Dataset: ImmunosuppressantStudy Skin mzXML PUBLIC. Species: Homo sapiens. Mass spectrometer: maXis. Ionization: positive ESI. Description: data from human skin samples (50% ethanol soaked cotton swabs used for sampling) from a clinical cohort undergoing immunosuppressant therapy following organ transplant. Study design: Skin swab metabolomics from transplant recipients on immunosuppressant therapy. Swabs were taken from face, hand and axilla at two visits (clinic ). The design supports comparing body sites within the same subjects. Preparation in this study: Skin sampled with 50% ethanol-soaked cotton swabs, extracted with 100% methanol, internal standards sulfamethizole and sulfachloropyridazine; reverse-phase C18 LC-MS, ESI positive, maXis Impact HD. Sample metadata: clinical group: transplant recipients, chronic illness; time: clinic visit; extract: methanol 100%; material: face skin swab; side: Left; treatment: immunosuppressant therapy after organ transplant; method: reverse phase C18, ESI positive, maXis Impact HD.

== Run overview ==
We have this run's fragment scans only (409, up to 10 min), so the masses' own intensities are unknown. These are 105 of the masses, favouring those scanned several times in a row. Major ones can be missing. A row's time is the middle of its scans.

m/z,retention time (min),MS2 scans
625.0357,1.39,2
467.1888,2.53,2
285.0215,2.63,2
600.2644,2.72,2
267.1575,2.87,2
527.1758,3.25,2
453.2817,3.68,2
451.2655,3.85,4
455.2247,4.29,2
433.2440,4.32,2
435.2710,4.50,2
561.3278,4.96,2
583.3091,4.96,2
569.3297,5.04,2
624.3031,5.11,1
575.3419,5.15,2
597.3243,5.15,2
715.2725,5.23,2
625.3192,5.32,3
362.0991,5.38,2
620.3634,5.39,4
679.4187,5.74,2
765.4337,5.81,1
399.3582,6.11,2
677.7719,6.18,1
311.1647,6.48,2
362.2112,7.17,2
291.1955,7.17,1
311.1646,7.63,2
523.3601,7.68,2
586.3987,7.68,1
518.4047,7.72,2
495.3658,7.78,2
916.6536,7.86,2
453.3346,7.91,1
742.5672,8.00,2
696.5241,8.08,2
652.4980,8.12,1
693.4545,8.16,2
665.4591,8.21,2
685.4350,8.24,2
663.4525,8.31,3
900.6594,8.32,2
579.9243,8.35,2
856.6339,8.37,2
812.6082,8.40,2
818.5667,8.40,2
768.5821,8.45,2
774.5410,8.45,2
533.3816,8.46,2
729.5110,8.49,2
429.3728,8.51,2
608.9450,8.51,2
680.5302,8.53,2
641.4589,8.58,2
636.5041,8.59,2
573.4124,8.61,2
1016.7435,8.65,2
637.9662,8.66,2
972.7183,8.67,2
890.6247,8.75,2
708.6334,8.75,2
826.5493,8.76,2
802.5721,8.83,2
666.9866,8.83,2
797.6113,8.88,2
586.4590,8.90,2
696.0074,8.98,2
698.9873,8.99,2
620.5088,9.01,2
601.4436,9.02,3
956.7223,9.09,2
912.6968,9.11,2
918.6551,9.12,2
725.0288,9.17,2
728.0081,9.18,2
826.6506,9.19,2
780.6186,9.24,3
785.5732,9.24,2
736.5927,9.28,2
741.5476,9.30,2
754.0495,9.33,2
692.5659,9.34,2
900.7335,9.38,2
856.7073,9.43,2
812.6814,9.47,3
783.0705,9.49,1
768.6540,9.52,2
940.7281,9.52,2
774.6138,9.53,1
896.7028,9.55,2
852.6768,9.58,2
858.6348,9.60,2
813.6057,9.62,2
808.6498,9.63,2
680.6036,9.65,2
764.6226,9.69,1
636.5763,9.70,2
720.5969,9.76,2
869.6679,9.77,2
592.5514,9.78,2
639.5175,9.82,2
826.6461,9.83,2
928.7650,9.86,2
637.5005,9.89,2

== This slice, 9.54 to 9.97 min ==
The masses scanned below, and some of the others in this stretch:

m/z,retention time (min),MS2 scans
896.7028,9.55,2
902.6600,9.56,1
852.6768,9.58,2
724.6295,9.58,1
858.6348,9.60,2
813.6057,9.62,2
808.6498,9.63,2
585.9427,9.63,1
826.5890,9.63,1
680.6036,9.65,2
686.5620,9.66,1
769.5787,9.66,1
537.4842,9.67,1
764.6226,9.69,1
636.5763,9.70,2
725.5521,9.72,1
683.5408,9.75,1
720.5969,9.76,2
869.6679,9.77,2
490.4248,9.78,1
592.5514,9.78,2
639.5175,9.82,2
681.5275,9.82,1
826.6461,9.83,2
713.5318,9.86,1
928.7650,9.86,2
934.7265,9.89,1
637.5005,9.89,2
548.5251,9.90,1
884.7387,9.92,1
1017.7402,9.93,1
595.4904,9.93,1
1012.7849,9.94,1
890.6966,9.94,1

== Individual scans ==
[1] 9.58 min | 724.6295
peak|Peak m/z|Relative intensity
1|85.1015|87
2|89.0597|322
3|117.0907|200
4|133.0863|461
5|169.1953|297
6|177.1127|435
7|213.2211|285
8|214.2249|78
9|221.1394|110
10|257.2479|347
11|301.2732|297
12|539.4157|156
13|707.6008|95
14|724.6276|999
Likely formula C40H82O9 ([M+NH4]+, ion C40H86NO9+).
Annotated peaks: 85.1015 = C6H13+; 117.0907 = C6H13O2+; 169.1953 = C12H25+; 213.2211 = C14H29O+; 257.2479 = C16H33O2+; 301.2732 = C18H37O3+; 539.4157 = C28H59O9+ loss of C12H27N; 707.6008 = C40H83O9+ loss of NH3; 724.6276 = C40H86NO9+ (precursor)
Ranked candidates for C40H82O9 [M+NH4]+: CCCCCCCCCCCCOCCOCCOCCOCCOCCOCCOCCOCCOCCCCCCCCCCCC 0.49; not listed 0.51

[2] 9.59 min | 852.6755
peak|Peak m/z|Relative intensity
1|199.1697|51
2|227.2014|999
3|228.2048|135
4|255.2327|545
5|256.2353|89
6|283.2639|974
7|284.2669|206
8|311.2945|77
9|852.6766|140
Likely formula C46H90O12 ([M+NH4]+, ion C46H94NO12+). Class: Glycerolipids.
Annotated peaks: 199.1697 = C12H23O2+; 227.2014 = C14H27O2+; 255.2327 = C16H31O2+; 283.2639 = C18H35O2+; 311.2945 = C20H39O2+; 852.6766 = C46H94NO12+ (precursor)
Ranked candidates for C46H90O12 [M+NH4]+: CCCCCCCCCCCCCCCC(=O)OCCOCCOCCOCCOCCOCCOCCOCCOCCOC(=O)CCCCCCCCCCC 0.48; CCCCCCCCCCCCCC(=O)OCCOCCOCCOCCOCCOCCOCCOCCOCCOC(=O)CCCCCCCCCCCCC (in silico) 0.06; not listed 0.46

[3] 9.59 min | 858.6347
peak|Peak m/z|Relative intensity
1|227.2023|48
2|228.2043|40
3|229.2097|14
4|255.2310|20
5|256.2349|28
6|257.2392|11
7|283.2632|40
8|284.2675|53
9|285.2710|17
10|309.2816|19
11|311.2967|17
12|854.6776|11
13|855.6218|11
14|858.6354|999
Best ion formula, uncertain: C46H90NaO12+. The selected precursor is its M+1 isotope peak.

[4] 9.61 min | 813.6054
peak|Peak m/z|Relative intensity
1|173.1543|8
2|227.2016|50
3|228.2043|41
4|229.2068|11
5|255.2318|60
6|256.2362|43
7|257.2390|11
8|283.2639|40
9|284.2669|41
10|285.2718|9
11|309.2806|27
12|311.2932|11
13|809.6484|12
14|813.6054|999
Tentatively CCCCCCCCCCCCCCCC(=O)OCCOCCOCCOCCOCCOCCOCCOCCOC(=O)CCCCCCCCCCC or a related isomer (C44H86O11, [M+Na]+). Class: Glycerolipids. Another ion of the same compound would help confirm this.
Annotated peaks: 173.1543 = C10H21O2+; 227.2016 = C14H27O2+; 255.2318 = C16H31O2+; 283.2639 = C18H35O2+; 309.2806 = C20H37O2+; 311.2932 = C20H39O2+; 813.6054 = C44H86NaO11+ (precursor)

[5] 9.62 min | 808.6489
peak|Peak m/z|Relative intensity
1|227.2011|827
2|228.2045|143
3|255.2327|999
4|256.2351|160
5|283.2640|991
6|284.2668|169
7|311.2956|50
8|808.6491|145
Elutes with scan 4, and together they fit one molecule, C44H86O11, as [M+Na]+ there and [M+NH4]+ here. Tentatively CCCCCCCCCCCCCCCC(=O)OCCOCCOCCOCCOCCOCCOCCOCCOC(=O)CCCCCCCCCCC or a related isomer (C44H86O11, [M+NH4]+). Class: Glycerolipids.
Annotated peaks: 227.2011 = C14H27O2+; 255.2327 = C16H31O2+; 283.2640 = C18H35O2+; 311.2956 = C20H39O2+; 808.6491 = C44H90NO11+ (precursor)

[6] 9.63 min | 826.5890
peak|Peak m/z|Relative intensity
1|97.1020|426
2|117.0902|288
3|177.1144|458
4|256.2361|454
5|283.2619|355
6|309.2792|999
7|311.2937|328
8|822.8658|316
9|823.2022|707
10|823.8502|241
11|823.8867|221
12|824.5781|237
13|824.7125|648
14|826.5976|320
By mass alone: 97.1020 C7H13+. No formula scored well. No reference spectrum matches.

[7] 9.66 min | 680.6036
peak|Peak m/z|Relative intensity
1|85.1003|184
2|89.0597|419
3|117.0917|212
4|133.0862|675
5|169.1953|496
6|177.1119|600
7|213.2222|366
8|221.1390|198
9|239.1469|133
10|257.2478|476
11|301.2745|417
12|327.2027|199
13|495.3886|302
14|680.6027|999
Tentatively CCCCCCCCCCCCOCCOCCOCCOCCOCCOCCOCCOCCCCCCCCCCCC or a related isomer (C38H78O8, [M+NH4]+). Class: Organooxygen compounds.
Annotated peaks: 85.1003 = C6H13+; 117.0917 = C6H13O2+; 169.1953 = C12H25+; 213.2222 = C14H29O+; 257.2478 = C16H33O2+; 301.2745 = C18H37O3+; 327.2027 = C14H31O8+; 495.3886 = C26H55O8+ loss of C12H27N; 680.6027 = C38H82NO8+ (precursor)

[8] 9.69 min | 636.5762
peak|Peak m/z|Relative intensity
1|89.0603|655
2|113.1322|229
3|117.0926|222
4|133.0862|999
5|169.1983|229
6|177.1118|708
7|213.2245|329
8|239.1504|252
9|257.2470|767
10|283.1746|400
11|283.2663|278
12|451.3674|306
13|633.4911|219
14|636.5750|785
Tentatively CCCCCCCCCCCCOCCOCCOCCOCCOCCOCCOCCCCCCCCCCCC or a related isomer (C36H74O7, [M+NH4]+). Class: Organooxygen compounds.
Annotated peaks: 113.1322 = C8H17+; 239.1504 = C10H23O6+; 257.2470 = C16H33O2+; 283.1746 = C12H27O7+; 636.5750 = C36H78NO7+ (precursor)
Ranked candidates for C36H74O7 [M+NH4]+: CCCCCCCCCCCCOCCOCCOCCOCCOCCOCCOCCCCCCCCCCCC 0.41; not listed 0.59

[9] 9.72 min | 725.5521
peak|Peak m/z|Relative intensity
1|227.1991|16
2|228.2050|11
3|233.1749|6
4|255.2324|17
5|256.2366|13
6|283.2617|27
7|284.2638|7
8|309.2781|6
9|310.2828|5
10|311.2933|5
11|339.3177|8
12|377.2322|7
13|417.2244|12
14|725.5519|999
Tentatively CCCCCCCCCCCCCCCC(=O)OCCOCCOCCOCCOCCOCCOC(=O)CCCCCCCCCCC or a related isomer (C40H78O9, [M+Na]+).

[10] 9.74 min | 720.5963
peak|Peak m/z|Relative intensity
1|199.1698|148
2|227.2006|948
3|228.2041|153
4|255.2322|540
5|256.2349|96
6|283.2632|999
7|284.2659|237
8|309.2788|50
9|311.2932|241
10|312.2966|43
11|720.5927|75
Appears at about the same time as scan 9, and together they fit one molecule, C40H78O9, as [M+Na]+ there and [M+NH4]+ here. [M+NH4]+ of C40H78O9; probably CCCCCCCCCCCCCCCC(=O)OCCOCCOCCOCCOCCOCCOC(=O)CCCCCCCCCCC or a near isomer.
Annotated peaks: 199.1698 = C12H23O2+; 227.2006 = C14H27O2+; 255.2322 = C16H31O2+; 283.2632 = C18H35O2+; 309.2788 = C20H37O2+; 311.2932 = C20H39O2+; 720.5927 = C40H82NO9+ (precursor)

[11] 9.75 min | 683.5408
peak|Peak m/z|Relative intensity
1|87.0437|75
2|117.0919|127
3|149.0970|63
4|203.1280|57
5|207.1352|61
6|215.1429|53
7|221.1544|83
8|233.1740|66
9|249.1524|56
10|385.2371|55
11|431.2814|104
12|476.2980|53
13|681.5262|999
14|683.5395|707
By mass alone: 149.0970 C10H13O+, 117.0919 C6H13O2+, 87.0437 C4H7O2+. No formula scored well. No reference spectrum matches.

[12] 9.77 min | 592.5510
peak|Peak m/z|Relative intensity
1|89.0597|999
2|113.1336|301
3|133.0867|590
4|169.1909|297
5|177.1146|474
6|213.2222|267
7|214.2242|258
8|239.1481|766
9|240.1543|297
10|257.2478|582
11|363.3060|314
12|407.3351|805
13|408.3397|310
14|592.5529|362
Likely formula C34H70O6 ([M+NH4]+, ion C34H74NO6+).

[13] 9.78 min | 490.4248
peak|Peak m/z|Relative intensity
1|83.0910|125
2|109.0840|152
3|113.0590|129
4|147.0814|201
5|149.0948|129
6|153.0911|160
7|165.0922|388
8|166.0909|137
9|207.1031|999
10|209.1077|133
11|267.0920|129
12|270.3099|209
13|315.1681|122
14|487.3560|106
Composition C31H56NO3+; not identified further. This scan alone may not settle the call.

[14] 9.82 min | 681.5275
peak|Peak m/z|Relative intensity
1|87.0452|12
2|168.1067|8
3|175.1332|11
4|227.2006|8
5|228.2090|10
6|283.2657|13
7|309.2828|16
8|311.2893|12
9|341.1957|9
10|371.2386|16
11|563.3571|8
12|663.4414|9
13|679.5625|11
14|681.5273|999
Composition C38H74NaO8+; not identified further. Another ion of the same compound would help confirm this.

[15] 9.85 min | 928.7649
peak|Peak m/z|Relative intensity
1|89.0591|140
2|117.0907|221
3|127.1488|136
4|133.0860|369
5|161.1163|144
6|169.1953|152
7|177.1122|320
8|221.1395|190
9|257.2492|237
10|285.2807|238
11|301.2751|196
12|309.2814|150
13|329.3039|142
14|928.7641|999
Likely formula C50H102O13 ([M+NH4]+, ion C50H106NO13+). Class: Organooxygen compounds.
Annotated peaks: 117.0907 = C6H13O2+; 127.1488 = C9H19+; 161.1163 = C8H17O3+; 169.1953 = C12H25+; 257.2492 = C16H33O2+; 285.2807 = C18H37O2+; 301.2751 = C18H37O3+; 329.3039 = C20H41O3+; 928.7641 = C50H106NO13+ (precursor)
Ranked candidates for C50H102O13 [M+NH4]+: CCCCCCCCCCCCCCOCCOCCOCCOCCOCCOCCOCCOCCOCCOCCOCCOCCOCCCCCCCCCCCC (in silico) 0.17; not listed 0.83

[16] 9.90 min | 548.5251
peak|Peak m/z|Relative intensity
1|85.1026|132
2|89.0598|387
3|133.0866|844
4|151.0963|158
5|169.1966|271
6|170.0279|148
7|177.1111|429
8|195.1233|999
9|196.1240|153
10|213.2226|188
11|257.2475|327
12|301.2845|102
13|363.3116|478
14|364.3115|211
Likely formula C32H66O5 ([M+NH4]+, ion C32H70NO5+).
Annotated peaks: 151.0963 = C6H15O4+; 195.1233 = C8H19O5+; 213.2226 = C14H29O+; 257.2475 = C16H33O2+; 363.3116 = C20H43O5+ loss of C12H27N
Ranked candidates for C32H66O5 [M+NH4]+: 1-[2-[2-[2-(2-dodecoxyethoxy)ethoxy]ethoxy]ethoxy]dodecane, CCCCCCCCCCCCOCCOCCOCCOCCOCCCCCCCCCCCC 0.39; 1-[2-[2-[2-(2-hexoxyethoxy)ethoxy]ethoxy]ethoxy]octadecane, CCCCCCCCCCCCCCCCCCOCCOCCOCCOCCOCCCCCC 0.14; 1-[2-[2-[2-(2-octoxyethoxy)ethoxy]ethoxy]ethoxy]hexadecane, CCCCCCCCCCCCCCCCOCCOCCOCCOCCOCCCCCCCC 0.04; not listed 0.43

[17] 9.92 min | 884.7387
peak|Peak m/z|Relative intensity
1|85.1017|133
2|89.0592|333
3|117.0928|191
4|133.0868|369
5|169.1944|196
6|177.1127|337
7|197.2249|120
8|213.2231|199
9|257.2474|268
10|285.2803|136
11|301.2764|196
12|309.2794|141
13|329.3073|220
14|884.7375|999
Composition C48H102NO12+; not identified further. Class: Organooxygen compounds.
Annotated peaks: 85.1017 = C6H13+; 169.1944 = C12H25+; 257.2474 = C16H33O2+; 285.2803 = C18H37O2+; 301.2764 = C21H35N+•; 309.2794 = C20H37O2+; 884.7375 = C48H102NO12+ (precursor)

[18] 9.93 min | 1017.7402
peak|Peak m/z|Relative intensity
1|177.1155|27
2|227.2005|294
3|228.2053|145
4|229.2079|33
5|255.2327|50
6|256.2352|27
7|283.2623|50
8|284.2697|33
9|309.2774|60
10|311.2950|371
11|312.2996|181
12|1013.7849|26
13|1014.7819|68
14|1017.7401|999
[M+Na]+ of C54H106O15; probably CCCCCCCCCCCCCCCCCC(=O)OCCOCCOCCOCCOCCOCCOCCOCCOCCOCCOCCOCCOC(=O)CCCCCCCCCCC or a near isomer. Class: Glycerolipids. Another ion of the same compound would help confirm this.
Annotated peaks: 227.2005 = C14H27O2+; 255.2327 = C16H31O2+; 283.2623 = C18H35O2+; 311.2950 = C20H39O2+; 1017.7401 = C54H106NaO15+ (precursor)

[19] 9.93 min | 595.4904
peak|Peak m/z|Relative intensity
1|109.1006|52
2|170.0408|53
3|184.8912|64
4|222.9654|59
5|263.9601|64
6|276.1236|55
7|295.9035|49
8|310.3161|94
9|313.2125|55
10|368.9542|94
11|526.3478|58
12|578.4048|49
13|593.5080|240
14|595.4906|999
Best ion formula, uncertain: C34H68NaO6+. Another ion of the same compound would help confirm this.

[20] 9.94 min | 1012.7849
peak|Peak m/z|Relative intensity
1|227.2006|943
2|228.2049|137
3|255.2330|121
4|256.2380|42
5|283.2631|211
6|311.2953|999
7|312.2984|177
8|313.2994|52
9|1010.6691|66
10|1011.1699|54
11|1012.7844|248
Comes out with scan 18, and the two masses fit one molecule, C54H106O15, as [M+Na]+ there and [M+NH4]+ here. [M+NH4]+ of C54H106O15; probably CCCCCCCCCCCCCCCCCC(=O)OCCOCCOCCOCCOCCOCCOCCOCCOCCOCCOCCOCCOC(=O)CCCCCCCCCCC or a near isomer. Class: Glycerolipids.
Annotated peaks: 227.2006 = C14H27O2+; 255.2330 = C16H31O2+; 283.2631 = C18H35O2+; 311.2953 = C20H39O2+; 1012.7844 = C54H110NO15+ (precursor)

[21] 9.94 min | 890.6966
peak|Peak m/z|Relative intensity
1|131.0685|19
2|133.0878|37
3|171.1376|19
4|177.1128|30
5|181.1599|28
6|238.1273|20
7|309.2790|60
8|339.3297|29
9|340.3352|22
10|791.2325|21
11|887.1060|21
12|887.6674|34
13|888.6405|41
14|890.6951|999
No formula scored well. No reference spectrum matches.

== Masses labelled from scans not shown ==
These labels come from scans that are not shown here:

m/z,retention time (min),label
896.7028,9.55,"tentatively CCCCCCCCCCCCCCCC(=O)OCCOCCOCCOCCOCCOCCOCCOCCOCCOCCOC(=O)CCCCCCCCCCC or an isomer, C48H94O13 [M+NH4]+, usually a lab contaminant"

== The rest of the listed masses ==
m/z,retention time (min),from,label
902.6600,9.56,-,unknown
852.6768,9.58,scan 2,probably C46H90O12 [M+NH4]+
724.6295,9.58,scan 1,"probably C40H82O9 [M+NH4]+, in a PEG-type series, so probably a contaminant"
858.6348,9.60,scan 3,perhaps an isotope peak of C46H90NaO12+
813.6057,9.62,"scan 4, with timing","probably [M+Na]+ of the molecule that gives 808.6498 (C44H86O11), usually a lab contaminant"
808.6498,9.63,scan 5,"tentatively CCCCCCCCCCCCCCCC(=O)OCCOCCOCCOCCOCCOCCOCCOCCOC(=O)CCCCCCCCCCC or an isomer, C44H86O11 [M+NH4]+, usually a lab contaminant"
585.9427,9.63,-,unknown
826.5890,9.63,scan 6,unknown
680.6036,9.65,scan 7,"tentatively CCCCCCCCCCCCOCCOCCOCCOCCOCCOCCOCCOCCCCCCCCCCCC or an isomer, C38H78O8 [M+NH4]+, usually a lab contaminant"
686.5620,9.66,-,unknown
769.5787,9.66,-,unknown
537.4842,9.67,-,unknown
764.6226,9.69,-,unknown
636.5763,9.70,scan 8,"tentatively CCCCCCCCCCCCOCCOCCOCCOCCOCCOCCOCCCCCCCCCCCC or an isomer, C36H74O7 [M+NH4]+, usually a lab contaminant"
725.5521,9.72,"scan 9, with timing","probably [M+Na]+ of the molecule that gives 720.5969 (C40H78O9), usually a lab contaminant"
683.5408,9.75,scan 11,unknown
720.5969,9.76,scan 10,"likely CCCCCCCCCCCCCCCC(=O)OCCOCCOCCOCCOCCOCCOC(=O)CCCCCCCCCCC or an isomer, C40H78O9 [M+NH4]+, usually a lab contaminant"
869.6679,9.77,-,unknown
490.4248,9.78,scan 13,probably C31H56NO3+
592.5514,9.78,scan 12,"probably C34H70O6 [M+NH4]+, in a PEG-type series, so probably a contaminant"
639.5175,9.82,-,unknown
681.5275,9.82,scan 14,probably C38H74NaO8+
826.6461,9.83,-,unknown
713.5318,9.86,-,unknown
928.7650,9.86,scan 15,probably C50H102O13 [M+NH4]+
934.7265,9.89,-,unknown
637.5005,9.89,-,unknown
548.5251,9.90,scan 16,"probably C32H66O5 [M+NH4]+, in a PEG-type series, so probably a contaminant"
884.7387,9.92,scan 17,C48H102NO12+
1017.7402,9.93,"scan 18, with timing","probably [M+Na]+ of the molecule that gives 1012.7849 (C54H106O15), usually a lab contaminant"
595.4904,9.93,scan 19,tentatively C34H68NaO6+
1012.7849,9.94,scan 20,"likely CCCCCCCCCCCCCCCCCC(=O)OCCOCCOCCOCCOCCOCCOCCOCCOCCOCCOCCOCCOC(=O)CCCCCCCCCCC or an isomer, C54H106O15 [M+NH4]+, usually a lab contaminant"
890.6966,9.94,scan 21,unknown

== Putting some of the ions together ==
- At 9.63 min, 2 masses probably come from one molecule, tentatively CCCCCCCCCCCCCCCC(=O)OCCOCCOCCOCCOCCOCCOCCOCCOC(=O)CCCCCCCCCCC or an isomer (C44H86O11), usually a lab contaminant: 808.6498 [M+NH4]+ and 813.6057 [M+Na]+.
- At 9.76 min, 2 masses probably come from one molecule, likely CCCCCCCCCCCCCCCC(=O)OCCOCCOCCOCCOCCOCCOC(=O)CCCCCCCCCCC or an isomer (C40H78O9), usually a lab contaminant: 720.5969 [M+NH4]+ and 725.5521 [M+Na]+.
- At 9.94 min, 2 masses probably come from one molecule, likely CCCCCCCCCCCCCCCCCC(=O)OCCOCCOCCOCCOCCOCCOCCOCCOCCOCCOCCOCCOC(=O)CCCCCCCCCCC or an isomer (C54H106O15), usually a lab contaminant: 1012.7849 [M+NH4]+ and 1017.7402 [M+Na]+.